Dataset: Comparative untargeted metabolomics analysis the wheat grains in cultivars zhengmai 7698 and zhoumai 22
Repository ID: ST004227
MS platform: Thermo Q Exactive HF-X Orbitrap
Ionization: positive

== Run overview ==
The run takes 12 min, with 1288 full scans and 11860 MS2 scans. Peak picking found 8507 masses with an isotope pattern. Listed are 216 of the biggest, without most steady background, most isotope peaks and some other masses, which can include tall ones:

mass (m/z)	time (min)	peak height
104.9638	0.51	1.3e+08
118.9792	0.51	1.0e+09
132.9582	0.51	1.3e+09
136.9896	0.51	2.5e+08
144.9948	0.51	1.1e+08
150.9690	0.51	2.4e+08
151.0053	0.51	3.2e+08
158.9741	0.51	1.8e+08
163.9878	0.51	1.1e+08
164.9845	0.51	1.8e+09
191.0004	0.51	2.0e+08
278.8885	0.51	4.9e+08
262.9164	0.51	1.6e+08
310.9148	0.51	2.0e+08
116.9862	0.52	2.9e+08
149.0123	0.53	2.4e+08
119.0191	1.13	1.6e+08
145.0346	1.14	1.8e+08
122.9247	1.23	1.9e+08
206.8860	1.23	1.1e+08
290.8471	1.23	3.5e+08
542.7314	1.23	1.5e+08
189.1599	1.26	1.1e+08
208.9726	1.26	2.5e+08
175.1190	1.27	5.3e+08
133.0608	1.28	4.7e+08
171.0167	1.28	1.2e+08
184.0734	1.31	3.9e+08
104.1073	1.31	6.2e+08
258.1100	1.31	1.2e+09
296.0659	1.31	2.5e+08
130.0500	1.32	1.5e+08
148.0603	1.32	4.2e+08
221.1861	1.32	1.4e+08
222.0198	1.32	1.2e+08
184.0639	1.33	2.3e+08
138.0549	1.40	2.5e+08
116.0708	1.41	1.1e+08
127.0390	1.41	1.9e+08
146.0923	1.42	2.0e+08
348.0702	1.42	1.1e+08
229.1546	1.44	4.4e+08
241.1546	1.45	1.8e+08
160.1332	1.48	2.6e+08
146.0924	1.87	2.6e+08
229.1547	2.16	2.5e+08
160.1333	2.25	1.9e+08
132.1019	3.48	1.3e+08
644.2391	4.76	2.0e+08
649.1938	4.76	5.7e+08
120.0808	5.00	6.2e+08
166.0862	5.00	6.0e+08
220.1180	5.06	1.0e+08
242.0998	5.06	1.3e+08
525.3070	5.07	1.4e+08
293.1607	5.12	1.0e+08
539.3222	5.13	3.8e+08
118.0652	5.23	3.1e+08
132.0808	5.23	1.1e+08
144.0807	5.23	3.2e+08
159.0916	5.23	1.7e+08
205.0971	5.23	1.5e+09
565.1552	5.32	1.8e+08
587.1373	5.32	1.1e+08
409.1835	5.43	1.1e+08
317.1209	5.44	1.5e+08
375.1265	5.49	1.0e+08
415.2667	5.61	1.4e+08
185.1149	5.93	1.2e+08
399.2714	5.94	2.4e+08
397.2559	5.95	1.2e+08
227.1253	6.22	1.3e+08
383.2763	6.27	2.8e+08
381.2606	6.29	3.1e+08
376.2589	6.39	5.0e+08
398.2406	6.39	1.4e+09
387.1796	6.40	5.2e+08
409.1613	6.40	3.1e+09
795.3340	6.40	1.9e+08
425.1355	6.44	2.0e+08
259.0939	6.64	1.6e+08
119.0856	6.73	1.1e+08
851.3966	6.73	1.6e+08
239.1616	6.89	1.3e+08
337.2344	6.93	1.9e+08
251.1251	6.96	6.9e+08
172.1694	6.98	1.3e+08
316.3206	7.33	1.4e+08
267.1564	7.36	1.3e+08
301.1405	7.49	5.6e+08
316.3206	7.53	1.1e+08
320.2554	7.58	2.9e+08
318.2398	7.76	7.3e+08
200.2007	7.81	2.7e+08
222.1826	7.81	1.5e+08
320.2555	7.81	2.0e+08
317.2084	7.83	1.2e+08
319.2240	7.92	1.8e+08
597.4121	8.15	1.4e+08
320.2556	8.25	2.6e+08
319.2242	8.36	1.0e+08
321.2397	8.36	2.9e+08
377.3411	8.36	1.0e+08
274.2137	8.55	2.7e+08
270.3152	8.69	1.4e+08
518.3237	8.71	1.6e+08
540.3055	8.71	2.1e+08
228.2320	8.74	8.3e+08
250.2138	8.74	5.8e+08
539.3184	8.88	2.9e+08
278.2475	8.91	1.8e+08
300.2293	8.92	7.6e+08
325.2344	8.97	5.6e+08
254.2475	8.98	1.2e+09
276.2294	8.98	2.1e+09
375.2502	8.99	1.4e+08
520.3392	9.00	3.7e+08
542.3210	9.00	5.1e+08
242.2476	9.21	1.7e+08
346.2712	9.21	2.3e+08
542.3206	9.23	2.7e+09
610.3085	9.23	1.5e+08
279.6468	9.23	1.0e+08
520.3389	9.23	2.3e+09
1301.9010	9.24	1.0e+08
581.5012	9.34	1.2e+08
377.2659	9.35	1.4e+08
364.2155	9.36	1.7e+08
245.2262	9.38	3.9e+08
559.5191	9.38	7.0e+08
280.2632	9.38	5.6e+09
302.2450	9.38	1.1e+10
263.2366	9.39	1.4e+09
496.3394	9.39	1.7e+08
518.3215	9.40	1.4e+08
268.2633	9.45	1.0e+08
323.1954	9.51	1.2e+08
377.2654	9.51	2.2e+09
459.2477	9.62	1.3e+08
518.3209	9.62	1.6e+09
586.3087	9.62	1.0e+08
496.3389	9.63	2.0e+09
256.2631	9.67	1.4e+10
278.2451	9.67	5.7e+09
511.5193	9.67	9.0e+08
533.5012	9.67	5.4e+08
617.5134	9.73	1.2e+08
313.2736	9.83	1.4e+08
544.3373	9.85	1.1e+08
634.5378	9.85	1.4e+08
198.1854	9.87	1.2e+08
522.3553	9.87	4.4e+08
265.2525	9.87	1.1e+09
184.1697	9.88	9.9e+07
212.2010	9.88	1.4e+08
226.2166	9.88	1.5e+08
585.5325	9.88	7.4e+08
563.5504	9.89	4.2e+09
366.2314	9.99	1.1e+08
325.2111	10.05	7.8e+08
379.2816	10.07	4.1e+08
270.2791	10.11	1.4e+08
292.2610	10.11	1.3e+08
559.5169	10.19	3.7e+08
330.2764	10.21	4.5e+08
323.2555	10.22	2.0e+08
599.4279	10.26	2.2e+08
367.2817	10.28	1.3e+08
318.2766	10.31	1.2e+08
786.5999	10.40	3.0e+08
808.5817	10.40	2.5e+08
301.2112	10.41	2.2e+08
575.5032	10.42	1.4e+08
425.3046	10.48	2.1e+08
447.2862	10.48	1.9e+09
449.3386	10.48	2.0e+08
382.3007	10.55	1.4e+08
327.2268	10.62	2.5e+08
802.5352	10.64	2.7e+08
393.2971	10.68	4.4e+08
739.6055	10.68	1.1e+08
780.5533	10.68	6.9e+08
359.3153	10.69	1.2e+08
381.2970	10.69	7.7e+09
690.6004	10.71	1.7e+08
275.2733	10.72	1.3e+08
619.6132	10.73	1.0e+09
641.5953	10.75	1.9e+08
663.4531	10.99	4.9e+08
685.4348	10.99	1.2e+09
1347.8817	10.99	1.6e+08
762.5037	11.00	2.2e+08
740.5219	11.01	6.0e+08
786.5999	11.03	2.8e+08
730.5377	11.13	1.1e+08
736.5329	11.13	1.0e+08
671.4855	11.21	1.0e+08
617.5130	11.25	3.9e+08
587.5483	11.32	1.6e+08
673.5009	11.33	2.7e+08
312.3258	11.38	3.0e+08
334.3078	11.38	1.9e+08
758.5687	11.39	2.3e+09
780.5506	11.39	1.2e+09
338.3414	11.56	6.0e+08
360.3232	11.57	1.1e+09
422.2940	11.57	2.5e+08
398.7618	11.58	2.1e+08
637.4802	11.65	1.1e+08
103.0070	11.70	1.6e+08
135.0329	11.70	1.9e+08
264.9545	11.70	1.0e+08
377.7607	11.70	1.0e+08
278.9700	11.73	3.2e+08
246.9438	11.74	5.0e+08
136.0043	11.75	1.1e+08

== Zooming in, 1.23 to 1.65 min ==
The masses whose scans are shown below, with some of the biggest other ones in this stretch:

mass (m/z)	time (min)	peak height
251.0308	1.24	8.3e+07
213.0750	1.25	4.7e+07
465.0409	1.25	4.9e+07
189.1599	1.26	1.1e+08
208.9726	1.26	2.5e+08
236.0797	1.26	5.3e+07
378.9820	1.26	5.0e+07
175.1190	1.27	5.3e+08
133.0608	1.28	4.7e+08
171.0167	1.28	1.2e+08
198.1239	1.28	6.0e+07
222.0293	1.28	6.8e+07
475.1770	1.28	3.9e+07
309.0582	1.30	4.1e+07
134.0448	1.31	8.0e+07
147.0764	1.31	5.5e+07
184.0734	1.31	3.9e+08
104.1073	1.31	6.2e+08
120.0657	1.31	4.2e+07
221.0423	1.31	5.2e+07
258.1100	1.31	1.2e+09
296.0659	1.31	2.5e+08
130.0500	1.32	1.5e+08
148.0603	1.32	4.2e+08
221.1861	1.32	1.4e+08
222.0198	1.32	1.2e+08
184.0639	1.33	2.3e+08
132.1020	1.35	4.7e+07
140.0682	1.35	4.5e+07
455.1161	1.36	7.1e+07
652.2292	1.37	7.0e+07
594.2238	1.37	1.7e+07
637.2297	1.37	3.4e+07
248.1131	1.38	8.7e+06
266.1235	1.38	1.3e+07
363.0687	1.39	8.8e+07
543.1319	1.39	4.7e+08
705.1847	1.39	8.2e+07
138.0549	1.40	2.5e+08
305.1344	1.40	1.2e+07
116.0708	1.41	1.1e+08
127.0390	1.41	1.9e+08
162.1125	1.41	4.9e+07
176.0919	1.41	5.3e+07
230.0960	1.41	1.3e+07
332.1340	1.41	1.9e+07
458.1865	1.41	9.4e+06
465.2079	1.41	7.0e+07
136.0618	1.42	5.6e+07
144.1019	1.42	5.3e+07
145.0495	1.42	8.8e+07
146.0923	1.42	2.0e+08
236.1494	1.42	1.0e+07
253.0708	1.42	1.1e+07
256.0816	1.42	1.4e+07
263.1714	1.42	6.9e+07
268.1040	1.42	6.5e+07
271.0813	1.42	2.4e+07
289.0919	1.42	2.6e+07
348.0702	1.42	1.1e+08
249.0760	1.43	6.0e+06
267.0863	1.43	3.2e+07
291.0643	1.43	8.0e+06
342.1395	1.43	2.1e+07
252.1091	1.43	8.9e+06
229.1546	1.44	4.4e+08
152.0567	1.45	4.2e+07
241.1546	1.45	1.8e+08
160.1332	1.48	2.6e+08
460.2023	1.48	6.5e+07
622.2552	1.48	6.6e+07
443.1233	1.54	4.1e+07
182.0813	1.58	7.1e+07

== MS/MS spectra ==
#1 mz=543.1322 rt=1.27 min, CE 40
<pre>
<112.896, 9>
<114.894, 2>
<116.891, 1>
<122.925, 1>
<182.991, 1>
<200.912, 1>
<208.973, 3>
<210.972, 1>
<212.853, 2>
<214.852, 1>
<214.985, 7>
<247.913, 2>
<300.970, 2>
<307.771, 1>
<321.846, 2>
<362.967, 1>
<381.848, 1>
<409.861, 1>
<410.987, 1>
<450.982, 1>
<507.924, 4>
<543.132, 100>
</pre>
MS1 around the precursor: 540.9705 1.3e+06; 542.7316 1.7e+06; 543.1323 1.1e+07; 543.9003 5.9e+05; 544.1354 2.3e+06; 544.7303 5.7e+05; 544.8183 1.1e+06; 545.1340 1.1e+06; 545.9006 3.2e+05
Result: Tentative composition C21H28NaO15+. This scan alone may not settle the call.

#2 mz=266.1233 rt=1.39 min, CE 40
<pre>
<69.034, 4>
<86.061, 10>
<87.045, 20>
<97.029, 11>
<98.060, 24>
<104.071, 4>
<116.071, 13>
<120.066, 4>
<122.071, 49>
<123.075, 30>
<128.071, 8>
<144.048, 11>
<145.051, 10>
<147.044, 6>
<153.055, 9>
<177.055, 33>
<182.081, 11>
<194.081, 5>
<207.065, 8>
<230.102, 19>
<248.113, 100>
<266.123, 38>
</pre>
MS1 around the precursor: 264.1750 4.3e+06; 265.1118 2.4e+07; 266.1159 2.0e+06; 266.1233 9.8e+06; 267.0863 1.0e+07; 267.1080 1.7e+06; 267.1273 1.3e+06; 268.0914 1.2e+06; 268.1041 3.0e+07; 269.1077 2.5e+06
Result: [M+H]+ of C10H19NO7; a weak lead is 1-[(3-carboxypropyl)amino]-1-deoxy-fructofuranose, O=C(O)CCCNCC1(O)OC(CO)C(O)C1O or something close to it. Confidence 0.51. Likely class: Carboxylic acids and derivatives.
Candidates for C10H19NO7 [M+H]+, with the chance of each: 37% 1-[(3-carboxypropyl)amino]-1-deoxy-fructofuranose, O=C(O)CCCNCC1(O)OC(CO)C(O)C1O; 3% O=C(O)CCCNCC1(O)OCC(O)C(O)C1O; 60% other
Peak assignments: 266.123: C10H20NO7+ (precursor); 248.113: C10H18NO6+ (H2O lost); 230.102: C10H16NO5+ (2 H2O lost); 194.081: C10H12NO3+; 182.081: C9H12NO3+; 177.055: C10H9O3+; 153.055: C8H9O3+; 147.044: C9H7O2+; 128.071: C6H10NO2+; 120.066: C4H10NO3+; 116.071: C5H10NO2+; 104.071: C4H10NO2+; 98.060: C5H8NO+; 97.029: C5H5O2+; 87.045: C4H7O2+; 86.061: C4H8NO+; 69.034: C4H5O+

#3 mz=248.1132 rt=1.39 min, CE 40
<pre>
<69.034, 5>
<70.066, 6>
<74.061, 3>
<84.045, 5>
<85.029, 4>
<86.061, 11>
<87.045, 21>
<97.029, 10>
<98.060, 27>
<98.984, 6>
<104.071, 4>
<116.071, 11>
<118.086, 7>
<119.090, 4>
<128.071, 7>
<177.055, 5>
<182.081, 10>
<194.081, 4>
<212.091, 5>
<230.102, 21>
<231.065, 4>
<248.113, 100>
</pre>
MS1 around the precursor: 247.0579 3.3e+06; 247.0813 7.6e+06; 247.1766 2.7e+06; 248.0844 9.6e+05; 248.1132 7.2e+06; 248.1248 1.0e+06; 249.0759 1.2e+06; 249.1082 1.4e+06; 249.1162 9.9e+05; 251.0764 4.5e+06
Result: Appears at about the same time as scan 2, and together they fit one molecule, C10H19NO7, as [M+H]+ there and [M+H-H2O]+ here. The ion is then C10H18NO6+.
Peak assignments: 248.113: C10H18NO6+ (precursor); 230.102: C10H16NO5+ (H2O lost); 194.081: C10H12NO3+ (3 H2O lost); 182.081: C9H12NO3+; 177.055: C10H9O3+; 128.071: C6H10NO2+; 118.086: C5H12NO2+; 116.071: C5H10NO2+; 104.071: C4H10NO2+; 98.060: C5H8NO+; 97.029: C5H5O2+; 87.045: C4H7O2+; 86.061: C4H8NO+; 85.029: C4H5O2+; 84.045: C4H6NO+; 74.061: C3H8NO+; 70.066: C4H8N+; 69.034: C4H5O+

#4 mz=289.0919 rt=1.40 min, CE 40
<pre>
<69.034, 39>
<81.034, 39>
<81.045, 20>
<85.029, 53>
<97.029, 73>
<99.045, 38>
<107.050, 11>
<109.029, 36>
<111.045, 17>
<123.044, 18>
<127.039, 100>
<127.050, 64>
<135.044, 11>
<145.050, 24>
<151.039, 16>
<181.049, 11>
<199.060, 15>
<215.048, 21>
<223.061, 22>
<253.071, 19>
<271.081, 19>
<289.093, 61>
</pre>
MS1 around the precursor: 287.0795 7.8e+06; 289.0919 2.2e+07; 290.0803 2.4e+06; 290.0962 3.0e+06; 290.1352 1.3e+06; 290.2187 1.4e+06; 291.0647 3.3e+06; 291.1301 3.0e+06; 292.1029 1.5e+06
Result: The ion is C12H17O8+. Confidence 1.00.
Peak assignments: 289.093: C12H17O8+ (precursor); 271.081: C12H15O7+ (H2O lost); 253.071: C12H13O6+ (2 H2O lost); 223.061: C11H11O5+; 199.060: C9H11O5+ (C3H6O3 lost); 151.039: C8H7O3+; 145.050: C6H9O4+; 135.044: C8H7O2+; 127.039: C6H7O3+; 123.044: C7H7O2+; 111.045: C6H7O2+; 109.029: C6H5O2+; 107.050: C7H7O+; 99.045: C5H7O2+; 97.029: C5H5O2+; 85.029: C4H5O2+; 81.034: C5H5O+; 69.034: C4H5O+

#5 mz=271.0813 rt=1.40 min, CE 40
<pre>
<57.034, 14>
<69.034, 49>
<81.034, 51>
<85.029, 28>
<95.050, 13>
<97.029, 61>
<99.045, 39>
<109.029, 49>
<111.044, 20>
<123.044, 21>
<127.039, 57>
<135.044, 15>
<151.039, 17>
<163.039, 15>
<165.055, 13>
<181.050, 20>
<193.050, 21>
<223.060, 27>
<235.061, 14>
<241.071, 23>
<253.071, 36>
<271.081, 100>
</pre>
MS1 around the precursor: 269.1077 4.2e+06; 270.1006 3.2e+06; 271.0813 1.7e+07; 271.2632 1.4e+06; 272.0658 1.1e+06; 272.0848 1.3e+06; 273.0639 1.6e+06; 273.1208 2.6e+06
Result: Elutes with scan 4, and the two masses fit one molecule, C12H16O8, as [M+H]+ there and [M+H-H2O]+ here. So this ion is probably C12H15O7+.
Peak assignments: 271.081: C12H15O7+ (precursor); 253.071: C12H13O6+ (H2O lost); 241.071: C11H13O6+ (CH2O lost); 235.061: C12H11O5+ (2 H2O lost); 223.060: C11H11O5+ (CH4O2 lost); 193.050: C10H9O4+ (C2H6O3 lost); 181.050: C9H9O4+ (C3H6O3 lost); 165.055: C9H9O3+; 163.039: C9H7O3+; 151.039: C8H7O3+; 135.044: C8H7O2+; 127.039: C6H7O3+; 123.044: C7H7O2+; 111.044: C6H7O2+; 109.029: C6H5O2+; 99.045: C5H7O2+; 97.029: C5H5O2+; 95.050: C6H7O+; 85.029: C4H5O2+; 81.034: C5H5O+; 69.034: C4H5O+; 57.034: C3H5O+

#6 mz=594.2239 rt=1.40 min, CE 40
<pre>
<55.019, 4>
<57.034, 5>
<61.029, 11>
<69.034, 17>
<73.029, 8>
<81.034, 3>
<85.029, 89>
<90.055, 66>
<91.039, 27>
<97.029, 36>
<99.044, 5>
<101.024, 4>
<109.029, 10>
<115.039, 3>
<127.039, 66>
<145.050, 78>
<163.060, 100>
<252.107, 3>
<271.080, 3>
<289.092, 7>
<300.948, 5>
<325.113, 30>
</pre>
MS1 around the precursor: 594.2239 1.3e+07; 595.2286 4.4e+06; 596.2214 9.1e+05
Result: The ion is C21H40NO18+. Confidence 0.93. Likely class: Organooxygen compounds.
Peak assignments: 325.113: C12H21O10+; 289.092: C12H17O8+; 163.060: C6H11O5+; 145.050: C6H9O4+; 127.039: C6H7O3+; 109.029: C6H5O2+; 99.044: C5H7O2+; 97.029: C5H5O2+; 91.039: C3H7O3+; 85.029: C4H5O2+; 73.029: C3H5O2+; 69.034: C4H5O+; 61.029: C2H5O2+; 57.034: C3H5O+

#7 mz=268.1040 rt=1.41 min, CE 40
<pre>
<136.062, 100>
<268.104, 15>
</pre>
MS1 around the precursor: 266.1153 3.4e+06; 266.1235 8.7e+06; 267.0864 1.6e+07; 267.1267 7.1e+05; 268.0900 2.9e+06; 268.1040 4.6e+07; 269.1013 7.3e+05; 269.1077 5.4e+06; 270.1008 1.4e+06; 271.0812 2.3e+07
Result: The ion is C10H14N5O4+. Confidence 0.98.
Candidates for C10H13N5O4 [M+H]+, with the chance of each: 8% 2-(hydroxymethyl)-5-(2-imino-1H-purin-9-yl)oxolane-3,4-diol, N=c1nc2c(c[nH]1)ncn2C1OC(CO)C(O)C1O; 6% Adenosine, Nc1ncnc2c1ncn2C1OC(CO)C(O)C1O; 5% 2-(6-aminopurin-9-yl)-5-methoxyoxolane-3,4-diol, COC1OC(n2cnc3c(N)ncnc32)C(O)C1O; 81% other
Peak assignments: 268.104: C10H14N5O4+ (precursor); 136.062: C5H6N5+

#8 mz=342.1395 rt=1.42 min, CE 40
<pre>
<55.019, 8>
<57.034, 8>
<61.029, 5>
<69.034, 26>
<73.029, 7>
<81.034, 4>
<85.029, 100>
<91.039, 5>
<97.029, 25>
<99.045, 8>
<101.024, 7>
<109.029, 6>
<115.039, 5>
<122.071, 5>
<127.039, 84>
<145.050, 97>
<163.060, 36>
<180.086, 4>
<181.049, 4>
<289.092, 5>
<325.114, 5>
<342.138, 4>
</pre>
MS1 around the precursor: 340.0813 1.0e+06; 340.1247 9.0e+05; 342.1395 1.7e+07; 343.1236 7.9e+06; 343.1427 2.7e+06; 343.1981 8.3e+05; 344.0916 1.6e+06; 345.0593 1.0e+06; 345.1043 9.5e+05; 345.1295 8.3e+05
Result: C12H24NO10+; most likely C12H20O10 as [M+NH4]+. No structure assigned. Confidence 0.98.
Candidates for C12H20O10 [M+NH4]+, with the chance of each: 11% bis-fructose 2',1:2,1'-dianhydride, OCC1OC2(COC3(CO2)OC(CO)C(O)C3O)C(O)C1O; 10% OCC1OC(O)C(O)C(O)C1OC1OC2COC(C2O)C1O; 10% OCC1OC2OCC3(OCC(O)C(O)C3O)OC2C(O)C1O; 10% OCC1OC2OC3C(OC(CO)C(O)C3O)OC2C(O)C1O; 9% OCC1OC2OCC3(OC(CO)C(O)C3O)OC2C(O)C1O; 50% other
Peak assignments: 342.138: C12H24NO10+ (precursor); 325.114: C12H21O10+ (NH3 lost); 289.092: C12H17O8+ (2 H2O + NH3 lost); 181.049: C9H9O4+; 163.060: C6H11O5+; 145.050: C6H9O4+; 127.039: C6H7O3+; 115.039: C5H7O3+; 109.029: C6H5O2+; 101.024: C4H5O3+; 99.045: C5H7O2+; 97.029: C5H5O2+; 91.039: C3H7O3+; 85.029: C4H5O2+; 81.034: C5H5O+; 73.029: C3H5O2+; 69.034: C4H5O+; 61.029: C2H5O2+; 57.034: C3H5O+; 55.019: C3H3O+

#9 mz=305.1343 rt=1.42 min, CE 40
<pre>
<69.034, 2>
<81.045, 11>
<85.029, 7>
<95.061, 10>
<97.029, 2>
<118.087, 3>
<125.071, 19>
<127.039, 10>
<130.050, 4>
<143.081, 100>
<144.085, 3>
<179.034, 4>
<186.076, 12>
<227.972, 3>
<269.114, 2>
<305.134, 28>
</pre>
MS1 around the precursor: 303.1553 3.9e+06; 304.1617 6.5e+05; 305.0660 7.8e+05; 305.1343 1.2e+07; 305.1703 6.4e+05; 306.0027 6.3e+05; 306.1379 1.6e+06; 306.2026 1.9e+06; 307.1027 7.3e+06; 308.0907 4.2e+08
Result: C12H21N2O7+; most likely C12H20N2O7 as [M+H]+. No structure assigned. Confidence 0.96.
Peak assignments: 305.134: C12H21N2O7+ (precursor); 186.076: C8H12NO4+; 143.081: C6H11N2O2+; 127.039: C6H7O3+; 125.071: C6H9N2O+; 95.061: C5H7N2+; 85.029: C4H5O2+; 81.045: C4H5N2+

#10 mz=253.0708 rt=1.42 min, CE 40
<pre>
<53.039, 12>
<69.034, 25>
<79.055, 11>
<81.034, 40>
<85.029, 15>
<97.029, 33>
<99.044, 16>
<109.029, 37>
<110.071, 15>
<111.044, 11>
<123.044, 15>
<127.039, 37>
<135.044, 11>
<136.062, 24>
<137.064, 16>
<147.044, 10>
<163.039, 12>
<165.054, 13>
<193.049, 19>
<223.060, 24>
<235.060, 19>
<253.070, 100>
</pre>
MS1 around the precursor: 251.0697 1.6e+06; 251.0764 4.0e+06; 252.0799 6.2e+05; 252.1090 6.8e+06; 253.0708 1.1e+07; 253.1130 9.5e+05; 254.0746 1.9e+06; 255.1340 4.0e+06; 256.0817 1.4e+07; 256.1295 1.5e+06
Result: Comes out with scan 4, and together they fit one molecule, C12H16O8, as [M+H]+ there and [M+H-2H2O]+ here. The ion is then C12H13O6+.
Peak assignments: 253.070: C12H13O6+ (precursor); 235.060: C12H11O5+ (H2O lost); 223.060: C11H11O5+ (CH2O lost); 193.049: C10H9O4+ (C2H4O2 lost); 165.054: C9H9O3+ (C3H4O3 lost); 163.039: C9H7O3+ (C3H6O3 lost); 147.044: C9H7O2+; 135.044: C8H7O2+; 127.039: C6H7O3+; 123.044: C7H7O2+; 111.044: C6H7O2+; 109.029: C6H5O2+; 99.044: C5H7O2+; 97.029: C5H5O2+; 85.029: C4H5O2+; 81.034: C5H5O+; 79.055: C6H7+; 69.034: C4H5O+; 53.039: C4H5+

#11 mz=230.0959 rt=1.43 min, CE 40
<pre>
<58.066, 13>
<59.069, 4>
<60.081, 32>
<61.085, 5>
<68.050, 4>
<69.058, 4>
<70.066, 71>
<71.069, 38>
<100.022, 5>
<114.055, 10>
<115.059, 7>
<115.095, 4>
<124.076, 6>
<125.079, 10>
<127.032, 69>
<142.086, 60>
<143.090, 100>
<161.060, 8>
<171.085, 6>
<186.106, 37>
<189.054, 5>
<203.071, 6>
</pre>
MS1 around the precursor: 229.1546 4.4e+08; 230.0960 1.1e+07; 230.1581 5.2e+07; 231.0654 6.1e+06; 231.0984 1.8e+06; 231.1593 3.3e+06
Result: The ion is C9H16N3O2S+. Confidence 0.99. Likely class: Carboxylic acids and derivatives.
Peak assignments: 186.106: C8H16N3S+ (CO2 lost); 143.090: C8H15S+ (CHN3O2 lost); 142.086: C7H12NO2+ (C2H4N2S lost); 127.032: C5H7N2S+; 124.076: C7H10NO+; 114.055: C5H8NO2+; 100.022: C4H6NS+; 70.066: C4H8N+; 68.050: C4H6N+; 60.081: C3H10N+; 58.066: C3H8N+

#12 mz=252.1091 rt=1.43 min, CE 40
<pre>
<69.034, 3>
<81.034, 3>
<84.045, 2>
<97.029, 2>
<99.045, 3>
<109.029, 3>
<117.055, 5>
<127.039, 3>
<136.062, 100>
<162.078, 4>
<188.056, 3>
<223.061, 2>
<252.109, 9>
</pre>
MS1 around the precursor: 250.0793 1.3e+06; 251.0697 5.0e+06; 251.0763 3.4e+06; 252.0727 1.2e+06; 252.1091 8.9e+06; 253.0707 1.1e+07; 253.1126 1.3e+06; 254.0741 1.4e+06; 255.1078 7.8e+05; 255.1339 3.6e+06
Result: Putatively Deoxyadenosine (C10H13N5O3, [M+H]+): Nc1ncnc2c1ncn2C1CC(O)C(CO)O1 Ambiguous: cordycepin (Nc1ncnc2c1ncn2C1OC(CO)CC1O) fits too. Class: Purine nucleosides.
Peak assignments: 252.109: C10H14N5O3+ (precursor); 136.062: C5H6N5+; 117.055: C5H9O3+; 99.045: C5H7O2+; 81.034: C5H5O+; 69.034: C4H5O+

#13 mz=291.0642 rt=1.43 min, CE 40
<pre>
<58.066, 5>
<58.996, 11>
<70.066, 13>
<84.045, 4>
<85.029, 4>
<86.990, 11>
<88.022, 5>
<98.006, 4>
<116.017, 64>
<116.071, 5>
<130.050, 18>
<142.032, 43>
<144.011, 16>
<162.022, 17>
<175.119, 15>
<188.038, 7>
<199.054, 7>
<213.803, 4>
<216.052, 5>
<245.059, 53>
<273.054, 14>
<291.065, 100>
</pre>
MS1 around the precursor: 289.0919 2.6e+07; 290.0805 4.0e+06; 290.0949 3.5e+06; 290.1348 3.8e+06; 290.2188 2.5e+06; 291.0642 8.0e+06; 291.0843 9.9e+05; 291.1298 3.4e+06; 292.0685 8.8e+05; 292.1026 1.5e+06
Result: Tentative composition C10H15N2O6S+. Confidence 0.54.
Peak assignments: 291.065: C10H15N2O6S+ (precursor); 273.054: C10H13N2O5S+ (H2O lost); 245.059: C9H13N2O4S+ (CH2O2 lost); 216.052: C8H10NO6+ (C2H5NS lost); 199.054: C8H11N2O2S+ (C2H4O4 lost); 188.038: C7H10NO3S+; 162.022: C5H8NO3S+; 144.011: C5H6NO2S+; 142.032: C6H8NOS+; 130.050: C5H8NO3+; 116.071: C5H10NO2+; 116.017: C4H6NOS+; 98.006: C4H4NS+; 88.022: C3H6NS+; 86.990: C3H3OS+; 85.029: C4H5O2+; 84.045: C4H6NO+; 70.066: C4H8N+; 58.996: C2H3S+; 58.066: C3H8N+

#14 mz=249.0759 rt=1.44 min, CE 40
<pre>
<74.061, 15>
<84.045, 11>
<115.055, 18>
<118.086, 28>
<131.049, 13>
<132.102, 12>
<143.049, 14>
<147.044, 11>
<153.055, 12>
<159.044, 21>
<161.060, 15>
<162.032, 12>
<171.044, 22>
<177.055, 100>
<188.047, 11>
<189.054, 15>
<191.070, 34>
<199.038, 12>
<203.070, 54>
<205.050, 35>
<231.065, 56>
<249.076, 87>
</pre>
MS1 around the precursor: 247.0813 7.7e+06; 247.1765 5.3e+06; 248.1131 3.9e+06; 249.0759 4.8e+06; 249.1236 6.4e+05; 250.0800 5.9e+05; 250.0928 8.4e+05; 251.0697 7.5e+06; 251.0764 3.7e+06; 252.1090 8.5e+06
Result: The ion is C13H13O5+. Confidence 0.99.
Peak assignments: 249.076: C13H13O5+ (precursor); 231.065: C13H11O4+ (H2O lost); 205.050: C11H9O4+ (C2H4O lost); 203.070: C12H11O3+ (CH2O2 lost); 191.070: C11H11O3+ (C2H2O2 lost); 188.047: C11H8O3+•; 177.055: C10H9O3+ (C3H4O2 lost); 171.044: C11H7O2+ (C2H6O3 lost); 162.032: C9H6O3+•; 161.060: C10H9O2+ (C3H4O3 lost); 159.044: C10H7O2+ (C3H6O3 lost); 153.055: C8H9O3+ (C5H4O2 lost); 147.044: C9H7O2+; 143.049: C10H7O+; 131.049: C9H7O+; 115.055: C9H7+

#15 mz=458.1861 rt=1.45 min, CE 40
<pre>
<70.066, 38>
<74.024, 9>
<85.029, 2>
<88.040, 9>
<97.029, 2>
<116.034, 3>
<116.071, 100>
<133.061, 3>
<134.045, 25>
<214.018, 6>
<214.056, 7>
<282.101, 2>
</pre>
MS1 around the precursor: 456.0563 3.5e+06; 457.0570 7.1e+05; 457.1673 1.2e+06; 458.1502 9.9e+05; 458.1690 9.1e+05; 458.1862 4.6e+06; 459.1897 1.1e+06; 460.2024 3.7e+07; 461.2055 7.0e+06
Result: The ion is C17H32NO13+. Confidence 0.97.
Peak assignments: 214.056: C5H12NO8+; 134.045: C4H8NO4+; 116.071: C5H10NO2+; 88.040: C3H6NO2+; 74.024: C2H4NO2+; 70.066: C4H8N+

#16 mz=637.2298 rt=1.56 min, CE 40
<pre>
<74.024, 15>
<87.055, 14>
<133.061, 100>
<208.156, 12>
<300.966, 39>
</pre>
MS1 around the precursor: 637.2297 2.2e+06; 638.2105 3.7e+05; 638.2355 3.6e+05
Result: Small ions: 87.055 C3H7N2O+, 74.024 C2H4NO2+.

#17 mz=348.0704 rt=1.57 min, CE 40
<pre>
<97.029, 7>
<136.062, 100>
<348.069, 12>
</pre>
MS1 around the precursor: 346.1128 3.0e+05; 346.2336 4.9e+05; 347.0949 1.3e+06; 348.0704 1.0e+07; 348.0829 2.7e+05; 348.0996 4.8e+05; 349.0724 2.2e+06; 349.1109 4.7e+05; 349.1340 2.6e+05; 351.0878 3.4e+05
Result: [M+H]+ of C10H14N5O7P, probably adenosine 5'-monophosphate, Nc1ncnc2c1ncn2C1OC(COP(=O)(O)O)C(O)C1O. Confidence 0.79. Likely class: Purine nucleotides.
Candidates for C10H14N5O7P [M+H]+, with the chance of each: 79% adenosine 5'-monophosphate, Nc1ncnc2c1ncn2C1OC(COP(=O)(O)O)C(O)C1O; 5% 2'-Adenylic acid, Nc1ncnc2c1ncn2C1OC(CO)C(O)C1OP(=O)(O)O; 4% 3'-AMP, Nc1ncnc2c1ncn2C1OC(CO)C(OP(=O)(O)O)C1O; 3% 7-(5-O-phosphono-ribofuranosyl)-7H-purin-2-amine, N=c1nc2ncn(C3OC(COP(=O)(O)O)C(O)C3O)c2c[nH]1; 9% other
Peak assignments: 348.069: C10H15N5O7P+ (precursor); 97.029: C5H5O2+

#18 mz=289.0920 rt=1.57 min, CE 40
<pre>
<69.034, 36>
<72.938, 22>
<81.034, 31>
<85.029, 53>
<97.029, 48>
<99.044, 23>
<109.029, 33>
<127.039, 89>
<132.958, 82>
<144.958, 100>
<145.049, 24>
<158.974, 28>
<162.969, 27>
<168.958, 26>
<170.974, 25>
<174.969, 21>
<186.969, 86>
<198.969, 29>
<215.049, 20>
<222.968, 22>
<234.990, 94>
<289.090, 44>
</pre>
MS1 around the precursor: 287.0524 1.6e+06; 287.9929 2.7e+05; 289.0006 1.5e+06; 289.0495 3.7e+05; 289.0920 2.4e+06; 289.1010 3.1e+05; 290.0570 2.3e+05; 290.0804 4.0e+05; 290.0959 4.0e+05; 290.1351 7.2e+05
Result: Appears at about the same time as scan 8, and together they fit one molecule, C12H20O10, as [M+NH4]+ there and [M+H-2H2O]+ here. So this ion is probably C12H17O8+.

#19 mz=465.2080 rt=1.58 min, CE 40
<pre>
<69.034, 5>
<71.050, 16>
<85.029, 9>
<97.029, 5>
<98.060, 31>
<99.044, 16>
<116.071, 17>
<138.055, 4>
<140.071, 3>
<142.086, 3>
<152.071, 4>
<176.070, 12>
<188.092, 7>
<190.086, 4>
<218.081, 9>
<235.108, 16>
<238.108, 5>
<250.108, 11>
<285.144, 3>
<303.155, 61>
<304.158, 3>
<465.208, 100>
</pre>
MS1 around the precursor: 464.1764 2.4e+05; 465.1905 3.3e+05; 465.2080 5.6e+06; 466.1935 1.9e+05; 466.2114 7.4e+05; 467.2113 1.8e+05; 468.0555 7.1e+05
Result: [M+H]+ of C19H32N2O11; a weak lead is COC1=C(NC(CCC(N)=O)COC2OC(CO)C(O)C(O)C2O)CC(O)(CO)CC1=O or something close to it. Confidence 0.51.
Candidates for C19H32N2O11 [M+H]+, with the chance of each: 26% COC1=C(NC(CCC(N)=O)COC2OC(CO)C(O)C(O)C2O)CC(O)(CO)CC1=O; 13% COC1=C(NC(CCC(N)=O)COC2C(CO)OC(O)C(O)C2O)CC(O)(CO)CC1=O; 61% other
Peak assignments: 465.208: C19H33N2O11+ (precursor); 303.155: C13H23N2O6+; 285.144: C13H21N2O5+; 250.108: C13H16NO4+; 238.108: C12H16NO4+; 235.108: C12H15N2O3+; 218.081: C12H12NO3+; 190.086: C11H12NO2+; 188.092: C8H14NO4+; 176.070: C10H10NO2+; 152.071: C8H10NO2+; 142.086: C7H12NO2+; 140.071: C7H10NO2+; 138.055: C7H8NO2+; 116.071: C5H10NO2+; 99.044: C5H7O2+; 98.060: C5H8NO+; 97.029: C5H5O2+; 85.029: C4H5O2+; 71.050: C4H7O+; 69.034: C4H5O+

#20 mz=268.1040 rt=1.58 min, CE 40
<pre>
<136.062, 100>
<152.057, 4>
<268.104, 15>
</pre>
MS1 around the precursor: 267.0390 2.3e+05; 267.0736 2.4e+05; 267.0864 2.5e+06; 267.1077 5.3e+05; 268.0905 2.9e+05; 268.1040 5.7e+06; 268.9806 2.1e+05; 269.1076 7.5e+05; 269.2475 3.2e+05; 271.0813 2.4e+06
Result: Likely Adenosine, Nc1ncnc2c1ncn2C1OC(CO)C(O)C1O or a close isomer (C10H13N5O4, [M+H]+). Confidence 0.70.
Candidates for C10H13N5O4 [M+H]+, with the chance of each: 45% Adenosine, Nc1ncnc2c1ncn2C1OC(CO)C(O)C1O; 55% other
Peak assignments: 268.104: C10H14N5O4+ (precursor); 152.057: C5H6N5O+; 136.062: C5H6N5+

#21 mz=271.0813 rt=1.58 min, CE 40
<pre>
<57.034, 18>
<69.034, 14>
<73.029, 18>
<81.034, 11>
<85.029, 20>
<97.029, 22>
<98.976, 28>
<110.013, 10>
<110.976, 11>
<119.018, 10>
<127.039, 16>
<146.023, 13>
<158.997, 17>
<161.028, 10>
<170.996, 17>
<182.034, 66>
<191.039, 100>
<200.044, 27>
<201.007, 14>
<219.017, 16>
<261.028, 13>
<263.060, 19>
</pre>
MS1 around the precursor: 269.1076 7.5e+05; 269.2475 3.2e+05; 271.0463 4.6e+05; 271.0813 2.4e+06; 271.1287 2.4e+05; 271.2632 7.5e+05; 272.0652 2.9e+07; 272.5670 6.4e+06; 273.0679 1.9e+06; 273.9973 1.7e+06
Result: Elutes with scan 4, and the two masses fit one molecule, C12H16O8, as [M+H]+ there and [M+H-H2O]+ here. So this ion is probably C12H15O7+.

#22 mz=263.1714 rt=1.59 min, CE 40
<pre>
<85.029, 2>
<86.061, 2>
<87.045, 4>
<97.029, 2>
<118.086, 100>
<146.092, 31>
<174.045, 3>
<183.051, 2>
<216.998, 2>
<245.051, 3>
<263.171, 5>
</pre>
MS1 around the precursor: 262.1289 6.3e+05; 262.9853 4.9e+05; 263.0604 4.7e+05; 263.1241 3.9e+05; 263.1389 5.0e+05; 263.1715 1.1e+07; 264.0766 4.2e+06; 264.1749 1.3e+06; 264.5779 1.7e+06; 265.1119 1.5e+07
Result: Candidate ion formulas, none certain: C10H23N4O4+ 0.57. Top candidate: [M+H]+ of C10H22N4O4. If C10H23N4O4+: assigned product ions: 146.092 C5H12N3O2+, 118.086 C5H12NO2+.

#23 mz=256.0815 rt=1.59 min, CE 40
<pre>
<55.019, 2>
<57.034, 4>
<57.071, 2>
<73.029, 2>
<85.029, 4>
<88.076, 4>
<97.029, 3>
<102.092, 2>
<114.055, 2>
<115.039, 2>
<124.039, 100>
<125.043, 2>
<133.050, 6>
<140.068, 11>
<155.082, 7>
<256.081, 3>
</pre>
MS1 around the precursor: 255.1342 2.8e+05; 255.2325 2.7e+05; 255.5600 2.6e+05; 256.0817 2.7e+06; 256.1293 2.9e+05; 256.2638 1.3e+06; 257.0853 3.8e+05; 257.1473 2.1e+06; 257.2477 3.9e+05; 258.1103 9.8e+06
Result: [M]+ of C11H14NO6, probably ribosylnicotinic acid, O=C([O-])c1ccc[n+](C2OC(CO)C(O)C2O)c1. Confidence 0.81. Likely class: Organooxygen compounds.
Candidates for C11H13NO6 [M]+, with the chance of each: 81% ribosylnicotinic acid, O=C([O-])c1ccc[n+](C2OC(CO)C(O)C2O)c1; 19% other
Peak assignments: 256.081: C11H14NO6+ (precursor); 133.050: C5H9O4+ (piece *C1OC(CO)C(O)C1O); 124.039: C6H6NO2+ (piece *[n+]1cccc(C(=O)[O-])c1); 85.029: C4H5O2+

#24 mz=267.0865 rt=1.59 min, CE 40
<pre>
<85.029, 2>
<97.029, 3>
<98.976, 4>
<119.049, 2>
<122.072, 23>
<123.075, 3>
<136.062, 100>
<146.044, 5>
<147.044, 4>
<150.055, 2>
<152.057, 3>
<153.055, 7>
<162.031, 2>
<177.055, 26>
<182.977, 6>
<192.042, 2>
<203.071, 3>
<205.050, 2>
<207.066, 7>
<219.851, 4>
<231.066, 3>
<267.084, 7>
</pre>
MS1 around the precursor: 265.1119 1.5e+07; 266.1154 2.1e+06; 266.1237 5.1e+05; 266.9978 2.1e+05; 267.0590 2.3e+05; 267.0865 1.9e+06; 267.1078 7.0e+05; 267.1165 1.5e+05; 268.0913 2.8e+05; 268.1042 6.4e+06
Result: Tentative composition C13H15O6+. This ion alone may not settle the call. Much of the strong signal is not assigned to this ion.

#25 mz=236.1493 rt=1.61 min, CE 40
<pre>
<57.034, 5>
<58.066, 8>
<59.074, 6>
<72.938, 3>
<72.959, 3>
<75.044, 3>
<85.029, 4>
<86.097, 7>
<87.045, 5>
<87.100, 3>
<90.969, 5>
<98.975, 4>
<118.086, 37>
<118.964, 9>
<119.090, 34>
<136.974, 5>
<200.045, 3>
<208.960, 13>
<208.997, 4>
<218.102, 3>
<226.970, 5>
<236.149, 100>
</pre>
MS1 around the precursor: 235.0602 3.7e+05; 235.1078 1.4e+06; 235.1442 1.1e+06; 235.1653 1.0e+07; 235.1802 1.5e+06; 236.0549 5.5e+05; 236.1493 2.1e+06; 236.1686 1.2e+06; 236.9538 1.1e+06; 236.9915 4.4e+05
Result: Tentative composition C10H22NO5+. The spectrum may be mixed.

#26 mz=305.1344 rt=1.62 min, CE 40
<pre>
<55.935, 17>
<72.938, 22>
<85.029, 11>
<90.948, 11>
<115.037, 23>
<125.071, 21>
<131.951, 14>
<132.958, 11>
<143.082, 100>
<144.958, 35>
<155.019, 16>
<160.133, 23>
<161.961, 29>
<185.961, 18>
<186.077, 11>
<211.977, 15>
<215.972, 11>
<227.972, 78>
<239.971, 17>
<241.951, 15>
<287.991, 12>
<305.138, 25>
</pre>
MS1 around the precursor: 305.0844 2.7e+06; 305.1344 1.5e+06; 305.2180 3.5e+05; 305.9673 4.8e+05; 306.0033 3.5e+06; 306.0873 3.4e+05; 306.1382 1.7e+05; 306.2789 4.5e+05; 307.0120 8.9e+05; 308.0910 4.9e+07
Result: Neutral losses: C6H10O5 to 143.082. Small ions: 143.082 C6H11N2O2+, 125.071 C6H9N2O+, 85.029 C4H5O2+. The spectrum may be mixed.

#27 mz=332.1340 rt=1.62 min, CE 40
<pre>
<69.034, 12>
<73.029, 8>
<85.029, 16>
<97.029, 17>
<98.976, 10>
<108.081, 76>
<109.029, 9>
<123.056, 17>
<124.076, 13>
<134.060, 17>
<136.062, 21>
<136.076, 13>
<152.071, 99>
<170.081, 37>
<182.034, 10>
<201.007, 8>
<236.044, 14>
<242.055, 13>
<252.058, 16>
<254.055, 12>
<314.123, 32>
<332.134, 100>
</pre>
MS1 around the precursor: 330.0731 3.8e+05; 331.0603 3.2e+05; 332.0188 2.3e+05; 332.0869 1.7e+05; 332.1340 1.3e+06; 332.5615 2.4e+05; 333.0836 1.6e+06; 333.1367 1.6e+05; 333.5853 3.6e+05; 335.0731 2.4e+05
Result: C14H22NO8+; most likely C14H21NO8 as [M+H]+. No structure assigned. Confidence 0.98.
Peak assignments: 332.134: C14H22NO8+ (precursor); 314.123: C14H20NO7+ (H2O lost); 170.081: C8H12NO3+; 152.071: C8H10NO2+; 136.076: C8H10NO+; 136.062: C4H10NO4+; 134.060: C8H8NO+; 124.076: C7H10NO+; 109.029: C6H5O2+; 108.081: C7H10N+; 97.029: C5H5O2+; 85.029: C4H5O2+; 73.029: C3H5O2+; 69.034: C4H5O+

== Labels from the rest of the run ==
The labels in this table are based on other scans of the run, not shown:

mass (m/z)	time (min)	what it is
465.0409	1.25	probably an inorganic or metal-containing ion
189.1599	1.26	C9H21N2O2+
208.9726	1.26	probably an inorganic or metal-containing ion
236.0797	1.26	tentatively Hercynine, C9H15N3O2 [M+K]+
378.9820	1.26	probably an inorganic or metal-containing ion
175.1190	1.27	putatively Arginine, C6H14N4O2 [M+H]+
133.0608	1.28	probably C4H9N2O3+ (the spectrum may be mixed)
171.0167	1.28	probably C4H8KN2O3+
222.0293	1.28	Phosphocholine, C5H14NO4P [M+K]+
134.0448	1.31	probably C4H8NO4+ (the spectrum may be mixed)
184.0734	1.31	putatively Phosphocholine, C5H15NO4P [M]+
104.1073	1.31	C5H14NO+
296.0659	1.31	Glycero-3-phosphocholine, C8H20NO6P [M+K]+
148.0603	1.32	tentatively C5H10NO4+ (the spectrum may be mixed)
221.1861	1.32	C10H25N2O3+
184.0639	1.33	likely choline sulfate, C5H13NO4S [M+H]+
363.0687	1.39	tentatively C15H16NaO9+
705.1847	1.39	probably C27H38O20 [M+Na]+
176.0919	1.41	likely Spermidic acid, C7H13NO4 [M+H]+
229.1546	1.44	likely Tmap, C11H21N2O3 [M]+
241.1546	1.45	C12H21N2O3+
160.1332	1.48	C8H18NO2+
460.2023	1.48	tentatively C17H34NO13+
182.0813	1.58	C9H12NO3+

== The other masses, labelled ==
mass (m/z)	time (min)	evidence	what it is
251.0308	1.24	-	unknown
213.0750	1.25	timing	probably [M+K]+ of the molecule that gives 175.1190 (putatively Arginine)
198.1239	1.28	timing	probably [M+H]+ of the molecule that gives 236.0797 (tentatively Hercynine)
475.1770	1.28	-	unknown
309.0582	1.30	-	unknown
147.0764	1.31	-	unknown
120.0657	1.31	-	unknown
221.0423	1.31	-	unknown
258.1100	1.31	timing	probably [M+H]+ of the molecule that gives 296.0659 (Glycero-3-phosphocholine)
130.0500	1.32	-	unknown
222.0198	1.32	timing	probably [M+K]+ of the molecule that gives 184.0639 (likely choline sulfate)
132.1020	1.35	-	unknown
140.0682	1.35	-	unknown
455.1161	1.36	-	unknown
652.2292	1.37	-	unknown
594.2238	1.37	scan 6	C21H40NO18+
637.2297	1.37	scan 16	unknown
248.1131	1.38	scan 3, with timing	probably [M+H-H2O]+ of the molecule that gives 266.1235 (C10H19NO7)
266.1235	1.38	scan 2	tentatively 1-[(3-carboxypropyl)amino]-1-deoxy-fructofuranose or an isomer, C10H19NO7 [M+H]+
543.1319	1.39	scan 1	tentatively C21H28NaO15+
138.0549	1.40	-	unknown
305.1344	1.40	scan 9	probably C12H20N2O7 [M+H]+
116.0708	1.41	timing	probably an in-source fragment of the molecule that gives 465.2079 (C19H32N2O11)
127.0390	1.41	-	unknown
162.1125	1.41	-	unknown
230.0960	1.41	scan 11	C9H16N3O2S+
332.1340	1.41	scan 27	probably C14H21NO8 [M+H]+
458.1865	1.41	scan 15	C17H32NO13+
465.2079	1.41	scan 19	tentatively COC1=C(NC(CCC(N)=O)COC2OC(CO)C(O)C(O)C2O)CC(O)(CO)CC1=O or an isomer, C19H32N2O11 [M+H]+
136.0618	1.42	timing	probably an in-source fragment of the molecule that gives 348.0702 (likely adenosine 5'-monophosphate)
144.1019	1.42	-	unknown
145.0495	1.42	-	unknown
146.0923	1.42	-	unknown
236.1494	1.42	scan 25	tentatively C10H22NO5+ (the spectrum may be mixed)
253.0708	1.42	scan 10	tentatively C12H13O6+
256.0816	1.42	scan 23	likely ribosylnicotinic acid, C11H14NO6 [M]+
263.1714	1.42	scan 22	unknown
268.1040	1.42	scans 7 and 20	likely Adenosine or an isomer, C10H13N5O4 [M+H]+
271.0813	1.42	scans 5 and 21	C12H15O7+
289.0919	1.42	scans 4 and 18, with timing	probably [M+H-2H2O]+ of the molecule that gives 342.1395 (C12H20O10)
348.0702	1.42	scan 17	likely adenosine 5'-monophosphate, C10H14N5O7P [M+H]+
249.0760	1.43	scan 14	C13H13O5+
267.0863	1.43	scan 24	tentatively C13H15O6+ (the spectrum may be mixed)
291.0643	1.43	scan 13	tentatively C10H15N2O6S+
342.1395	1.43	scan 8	probably C12H20O10 [M+NH4]+
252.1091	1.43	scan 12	putatively Deoxyadenosine or an isomer, C10H13N5O3 [M+H]+
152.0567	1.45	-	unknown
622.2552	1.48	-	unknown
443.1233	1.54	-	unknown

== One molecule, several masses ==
- At 1.26 min, 2 masses probably come from one molecule, tentatively Hercynine (C9H15N3O2): 236.0797 [M+K]+ and 198.1239 [M+H]+.
- At 1.27 min, 2 masses probably come from one molecule, putatively Arginine (C6H14N4O2): 175.1190 [M+H]+ and 213.0750 [M+K]+.
- At 1.31 min, 2 masses probably come from one molecule, Glycero-3-phosphocholine (C8H20NO6P): 296.0659 [M+K]+ and 258.1100 [M+H]+.
- At 1.33 min, 2 masses probably come from one molecule, likely choline sulfate (C5H13NO4S): 184.0639 [M+H]+ and 222.0198 [M+K]+.
- At 1.38 min, 2 masses probably come from one molecule, tentatively 1-[(3-carboxypropyl)amino]-1-deoxy-fructofuranose or an isomer (C10H19NO7): 266.1235 [M+H]+ and 248.1131 [M+H-H2O]+.
- At 1.41 min, 2 masses probably come from one molecule, tentatively COC1=C(NC(CCC(N)=O)COC2OC(CO)C(O)C(O)C2O)CC(O)(CO)CC1=O or an isomer (C19H32N2O11): 465.2079 [M+H]+ and 116.0708 fragment.
- At 1.42 min, 2 masses probably come from one molecule, likely adenosine 5'-monophosphate (C10H14N5O7P): 348.0702 [M+H]+ and 136.0618 fragment.
- At 1.43 min, 2 masses probably come from one molecule, C12H20O10: 342.1395 [M+NH4]+ and 289.0919 [M+H-2H2O]+.